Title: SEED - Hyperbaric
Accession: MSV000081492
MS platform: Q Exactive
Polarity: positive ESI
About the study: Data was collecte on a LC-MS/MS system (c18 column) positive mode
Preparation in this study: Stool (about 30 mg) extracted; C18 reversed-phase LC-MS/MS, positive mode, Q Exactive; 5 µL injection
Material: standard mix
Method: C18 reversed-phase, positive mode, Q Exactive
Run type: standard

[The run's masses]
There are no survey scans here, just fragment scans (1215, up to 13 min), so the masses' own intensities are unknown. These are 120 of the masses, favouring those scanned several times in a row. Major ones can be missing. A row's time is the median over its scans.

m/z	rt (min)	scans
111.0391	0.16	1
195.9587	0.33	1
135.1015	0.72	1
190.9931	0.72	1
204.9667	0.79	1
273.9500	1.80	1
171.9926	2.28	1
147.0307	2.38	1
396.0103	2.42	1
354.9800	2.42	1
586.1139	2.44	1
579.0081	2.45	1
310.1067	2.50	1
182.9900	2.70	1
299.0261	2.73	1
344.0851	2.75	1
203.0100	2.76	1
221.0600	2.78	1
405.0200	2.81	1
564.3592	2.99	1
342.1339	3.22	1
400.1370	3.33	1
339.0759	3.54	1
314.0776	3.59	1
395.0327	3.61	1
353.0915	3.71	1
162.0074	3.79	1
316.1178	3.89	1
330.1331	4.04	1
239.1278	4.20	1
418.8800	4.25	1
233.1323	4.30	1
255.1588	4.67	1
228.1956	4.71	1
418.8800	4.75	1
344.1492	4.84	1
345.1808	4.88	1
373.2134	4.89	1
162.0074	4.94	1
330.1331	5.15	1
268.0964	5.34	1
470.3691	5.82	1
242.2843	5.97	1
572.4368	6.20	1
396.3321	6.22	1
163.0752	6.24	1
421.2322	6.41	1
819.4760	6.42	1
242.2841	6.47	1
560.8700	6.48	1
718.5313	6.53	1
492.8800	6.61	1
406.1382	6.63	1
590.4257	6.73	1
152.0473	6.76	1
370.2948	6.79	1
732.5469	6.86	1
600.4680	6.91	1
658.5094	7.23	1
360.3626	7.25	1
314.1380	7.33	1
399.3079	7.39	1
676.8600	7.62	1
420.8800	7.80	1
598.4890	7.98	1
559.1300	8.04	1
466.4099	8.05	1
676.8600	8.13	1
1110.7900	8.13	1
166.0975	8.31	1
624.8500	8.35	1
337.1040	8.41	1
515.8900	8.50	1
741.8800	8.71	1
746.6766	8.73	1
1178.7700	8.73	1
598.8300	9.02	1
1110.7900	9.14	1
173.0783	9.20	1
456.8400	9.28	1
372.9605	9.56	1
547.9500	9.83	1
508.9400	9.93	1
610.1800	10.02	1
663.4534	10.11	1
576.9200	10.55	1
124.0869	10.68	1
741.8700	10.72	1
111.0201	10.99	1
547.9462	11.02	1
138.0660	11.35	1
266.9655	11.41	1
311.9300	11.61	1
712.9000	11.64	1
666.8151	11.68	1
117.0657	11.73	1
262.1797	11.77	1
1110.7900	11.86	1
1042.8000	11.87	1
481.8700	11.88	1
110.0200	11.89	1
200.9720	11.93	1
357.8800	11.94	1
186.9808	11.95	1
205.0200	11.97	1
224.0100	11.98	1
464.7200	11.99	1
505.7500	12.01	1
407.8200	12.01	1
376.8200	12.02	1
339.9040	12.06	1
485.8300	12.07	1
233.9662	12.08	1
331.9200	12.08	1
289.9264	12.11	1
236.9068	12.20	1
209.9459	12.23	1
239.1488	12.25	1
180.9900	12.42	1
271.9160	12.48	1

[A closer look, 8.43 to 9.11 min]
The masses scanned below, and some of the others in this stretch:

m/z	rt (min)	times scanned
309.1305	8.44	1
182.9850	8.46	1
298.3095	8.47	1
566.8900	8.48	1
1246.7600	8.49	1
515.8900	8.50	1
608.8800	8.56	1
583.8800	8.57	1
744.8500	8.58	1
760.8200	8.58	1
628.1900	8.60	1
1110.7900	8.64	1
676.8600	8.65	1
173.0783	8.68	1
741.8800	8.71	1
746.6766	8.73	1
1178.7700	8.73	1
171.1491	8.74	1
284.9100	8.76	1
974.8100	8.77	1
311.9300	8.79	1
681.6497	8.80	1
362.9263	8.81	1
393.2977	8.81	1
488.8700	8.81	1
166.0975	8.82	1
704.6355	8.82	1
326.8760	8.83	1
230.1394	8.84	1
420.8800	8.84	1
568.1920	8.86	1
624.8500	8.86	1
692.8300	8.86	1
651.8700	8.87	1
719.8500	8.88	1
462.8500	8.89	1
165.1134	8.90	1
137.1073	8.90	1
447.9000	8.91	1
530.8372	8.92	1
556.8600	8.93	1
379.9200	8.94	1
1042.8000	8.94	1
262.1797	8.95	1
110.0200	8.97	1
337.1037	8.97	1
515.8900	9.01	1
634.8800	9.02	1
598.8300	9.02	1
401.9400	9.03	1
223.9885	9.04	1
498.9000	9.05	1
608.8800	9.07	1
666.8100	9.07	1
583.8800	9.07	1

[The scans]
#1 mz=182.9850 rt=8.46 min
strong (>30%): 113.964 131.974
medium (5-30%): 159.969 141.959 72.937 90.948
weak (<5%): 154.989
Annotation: Reads as inorganic or metal-containing ion. (p = 0.80)

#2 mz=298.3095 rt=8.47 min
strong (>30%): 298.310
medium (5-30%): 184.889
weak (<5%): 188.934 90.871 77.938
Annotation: Ion formula C19H40NO+; adduct and structure open.

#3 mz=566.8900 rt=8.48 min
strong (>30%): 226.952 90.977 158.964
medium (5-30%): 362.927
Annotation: Reads as salt cluster ion. (p = 0.80)

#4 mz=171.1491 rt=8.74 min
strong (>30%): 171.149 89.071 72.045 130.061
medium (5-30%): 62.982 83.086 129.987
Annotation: C9H19N2O+; most likely C9H18N2O as [M+H]+. No structure assigned. (p = 0.96).
Peaks: 72.045: C3H6NO+ loss of C6H13N | 83.086: C6H11+ loss of C3H8N2O | 89.071: C3H9N2O+ loss of C6H10 | 171.149: C9H19N2O+ (precursor)
Possible structures for C9H18N2O [M+H]+ (probability): 0.32 3-Cyclohexyl-1,1-dimethylurea, CN(C)C(=O)NC1CCCCC1 | 0.68 none of these

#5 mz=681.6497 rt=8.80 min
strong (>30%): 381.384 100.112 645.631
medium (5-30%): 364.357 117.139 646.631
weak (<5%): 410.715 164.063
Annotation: Tentatively CCCCCCC(O)CCCCCCCCCCC(=O)NCCCCCCNC(=O)CCCCCCCCCCC(O)CCCCCC or a related isomer (C42H84N2O4, [M+H]+). (p = 0.58). Class: Fatty Acyls.
Peaks: 100.112: C6H14N+ | 117.139: C6H17N2+ | 364.357: C24H46NO+ | 381.384: C24H49N2O+ | 645.631: C42H81N2O2+ loss of 2 H2O

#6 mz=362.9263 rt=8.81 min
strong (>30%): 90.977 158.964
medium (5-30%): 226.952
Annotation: Reads as salt cluster ion. (p = 0.94)

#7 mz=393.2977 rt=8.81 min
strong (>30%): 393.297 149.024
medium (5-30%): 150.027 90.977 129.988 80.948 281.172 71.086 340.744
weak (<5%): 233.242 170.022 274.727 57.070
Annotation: C22H42NaO4+; most likely C22H42O4 as [M+Na]+. No structure assigned.

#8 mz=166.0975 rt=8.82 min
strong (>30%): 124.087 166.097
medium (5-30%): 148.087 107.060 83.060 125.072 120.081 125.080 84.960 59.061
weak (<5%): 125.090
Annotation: C8H12N3O+; most likely C8H11N3O as [M+H]+. No structure assigned. (p = 0.90).
Peaks: 59.061: C2H7N2+ loss of C6H5NO | 83.060: C4H7N2+ loss of C4H5NO | 107.060: C6H7N2+ loss of C2H5NO | 124.087: C6H10N3+ loss of C2H2O | 125.072: C6H9N2O+ loss of C2H3N | 148.087: C8H10N3+ loss of H2O | 166.097: C8H12N3O+ (precursor)

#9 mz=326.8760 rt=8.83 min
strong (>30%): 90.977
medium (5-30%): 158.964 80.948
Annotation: Reads as inorganic or metal-containing ion. (p = 0.80)

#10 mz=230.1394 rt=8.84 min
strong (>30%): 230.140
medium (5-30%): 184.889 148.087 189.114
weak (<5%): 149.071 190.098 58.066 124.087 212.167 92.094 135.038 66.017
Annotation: Ion formula C12H16N5+; adduct and structure open.

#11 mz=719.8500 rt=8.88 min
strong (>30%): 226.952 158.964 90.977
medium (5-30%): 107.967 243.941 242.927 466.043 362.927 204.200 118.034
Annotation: Likely salt cluster ion: C9H9NO21Na11+. (p = 0.83)

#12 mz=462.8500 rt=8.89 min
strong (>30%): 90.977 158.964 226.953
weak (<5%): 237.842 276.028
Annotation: Likely salt cluster ion: C4H8O10Cl2Na6K+. (p = 0.87)

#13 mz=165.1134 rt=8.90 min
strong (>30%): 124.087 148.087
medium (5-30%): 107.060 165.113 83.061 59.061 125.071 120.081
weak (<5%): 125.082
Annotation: Ion formula C8H13N4+; adduct and structure open. (p = 1.00).
Peaks: 59.061: C2H7N2+ loss of C6H6N2 | 83.061: C4H7N2+ loss of C4H6N2 | 107.060: C6H7N2+ loss of C2H6N2 | 124.087: C6H10N3+ loss of C2H3N | 125.082: C5H9N4+ loss of C3H4 | 148.087: C8H10N3+ loss of NH3 | 165.113: C8H13N4+ (precursor)

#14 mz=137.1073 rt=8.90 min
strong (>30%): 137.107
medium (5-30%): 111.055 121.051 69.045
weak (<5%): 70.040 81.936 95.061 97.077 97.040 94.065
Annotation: Tentative composition C8H13N2+.

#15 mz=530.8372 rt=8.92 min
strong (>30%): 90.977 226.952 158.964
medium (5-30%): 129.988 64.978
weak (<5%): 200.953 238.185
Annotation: Likely salt cluster ion: C5H9O12Cl2Na7K+. (p = 0.85)

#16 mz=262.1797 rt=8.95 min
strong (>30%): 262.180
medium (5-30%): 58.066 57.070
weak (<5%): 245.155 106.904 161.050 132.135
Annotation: Tentative composition C16H24NO2+. A better scan would help confirm this. (p = 0.75).
Peaks: 57.070: C4H9+ | 58.066: C3H8N+ | 262.180: C16H24NO2+ (precursor)
Possible structures for C16H25NO3 [M+H-H2O]+ (probability): 0.23 Axomadol, COc1cccc(C2(O)CC(O)CCC2CN(C)C)c1 | 0.77 none of these

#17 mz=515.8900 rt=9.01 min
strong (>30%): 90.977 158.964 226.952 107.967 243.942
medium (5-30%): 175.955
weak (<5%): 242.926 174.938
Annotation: Reads as inorganic or metal-containing ion. (p = 0.80)

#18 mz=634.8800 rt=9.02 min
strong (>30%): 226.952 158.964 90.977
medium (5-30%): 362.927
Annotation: Reads as salt cluster ion. (p = 0.80)

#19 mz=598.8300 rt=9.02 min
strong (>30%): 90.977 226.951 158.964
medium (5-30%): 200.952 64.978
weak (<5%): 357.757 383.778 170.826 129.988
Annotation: Reads as inorganic or metal-containing ion. (p = 0.80)

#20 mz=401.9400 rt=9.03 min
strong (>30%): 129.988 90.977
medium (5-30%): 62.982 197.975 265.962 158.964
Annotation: Reads as inorganic or metal-containing ion. (p = 0.80)

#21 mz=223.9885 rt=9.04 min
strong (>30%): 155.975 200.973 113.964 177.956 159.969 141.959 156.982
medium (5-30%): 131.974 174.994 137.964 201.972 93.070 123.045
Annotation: Reads as inorganic or metal-containing ion. (p = 0.80)

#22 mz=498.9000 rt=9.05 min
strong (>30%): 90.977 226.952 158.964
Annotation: Reads as salt cluster ion. (p = 0.96)

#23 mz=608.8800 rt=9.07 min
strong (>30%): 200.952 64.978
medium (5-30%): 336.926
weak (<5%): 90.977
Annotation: Reads as inorganic or metal-containing ion. (p = 0.80)

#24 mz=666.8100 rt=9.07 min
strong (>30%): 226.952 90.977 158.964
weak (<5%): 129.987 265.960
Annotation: Reads as inorganic or metal-containing ion. (p = 0.80)

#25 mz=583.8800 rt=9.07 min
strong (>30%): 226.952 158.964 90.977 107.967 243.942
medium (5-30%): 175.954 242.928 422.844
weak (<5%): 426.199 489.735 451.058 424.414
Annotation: Reads as inorganic or metal-containing ion. (p = 0.80)

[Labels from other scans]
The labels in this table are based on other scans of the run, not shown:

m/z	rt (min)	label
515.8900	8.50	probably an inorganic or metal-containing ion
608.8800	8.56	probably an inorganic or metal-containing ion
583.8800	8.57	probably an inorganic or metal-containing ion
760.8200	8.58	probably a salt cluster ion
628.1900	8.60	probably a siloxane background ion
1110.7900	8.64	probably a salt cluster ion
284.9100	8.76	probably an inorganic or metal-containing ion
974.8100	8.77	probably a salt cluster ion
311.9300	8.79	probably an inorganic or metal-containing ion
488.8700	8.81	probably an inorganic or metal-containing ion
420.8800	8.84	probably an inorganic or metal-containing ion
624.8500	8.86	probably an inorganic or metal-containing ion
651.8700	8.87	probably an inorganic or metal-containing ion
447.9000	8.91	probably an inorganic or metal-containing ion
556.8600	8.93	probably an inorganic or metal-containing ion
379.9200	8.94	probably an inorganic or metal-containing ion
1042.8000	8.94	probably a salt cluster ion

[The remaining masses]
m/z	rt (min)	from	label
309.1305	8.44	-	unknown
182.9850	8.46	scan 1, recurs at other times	probably an inorganic or metal-containing ion (perhaps background, or a peak's tail)
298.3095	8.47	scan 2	probably C19H40NO+
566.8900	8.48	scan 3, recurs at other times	probably a salt cluster ion (perhaps background, or a peak's tail)
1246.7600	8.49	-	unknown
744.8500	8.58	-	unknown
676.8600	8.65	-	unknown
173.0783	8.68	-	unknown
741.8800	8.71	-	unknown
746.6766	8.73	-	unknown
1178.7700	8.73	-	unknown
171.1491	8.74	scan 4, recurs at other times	probably C9H18N2O [M+H]+ (perhaps background, or a peak's tail)
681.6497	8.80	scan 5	tentatively CCCCCCC(O)CCCCCCCCCCC(=O)NCCCCCCNC(=O)CCCCCCCCCCC(O)CCCCCC or an isomer, C42H84N2O4 [M+H]+, usually a lab contaminant
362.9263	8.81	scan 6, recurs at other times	probably a salt cluster ion (perhaps background, or a peak's tail)
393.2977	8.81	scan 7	probably C22H42O4 [M+Na]+
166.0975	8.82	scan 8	probably C8H11N3O [M+H]+
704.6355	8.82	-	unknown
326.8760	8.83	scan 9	probably an inorganic or metal-containing ion
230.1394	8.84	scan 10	probably C12H16N5+
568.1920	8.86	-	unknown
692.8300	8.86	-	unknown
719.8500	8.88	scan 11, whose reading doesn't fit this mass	unknown
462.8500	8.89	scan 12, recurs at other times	probably a salt cluster ion (perhaps background, or a peak's tail)
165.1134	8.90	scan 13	C8H13N4+
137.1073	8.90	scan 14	tentatively C8H13N2+
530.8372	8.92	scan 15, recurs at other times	probably a salt cluster ion (perhaps background, or a peak's tail)
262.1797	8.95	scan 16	tentatively C16H24NO2+
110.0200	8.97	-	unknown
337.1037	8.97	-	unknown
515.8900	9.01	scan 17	probably an inorganic or metal-containing ion
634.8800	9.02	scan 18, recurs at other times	probably a salt cluster ion (perhaps background, or a peak's tail)
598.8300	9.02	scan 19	probably an inorganic or metal-containing ion
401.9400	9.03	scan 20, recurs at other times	probably an inorganic or metal-containing ion (perhaps background, or a peak's tail)
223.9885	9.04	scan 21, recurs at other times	probably an inorganic or metal-containing ion (perhaps background, or a peak's tail)
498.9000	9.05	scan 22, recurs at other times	probably a salt cluster ion (perhaps background, or a peak's tail)
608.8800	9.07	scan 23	probably an inorganic or metal-containing ion
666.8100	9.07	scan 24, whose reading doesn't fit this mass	unknown
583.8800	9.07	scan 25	probably an inorganic or metal-containing ion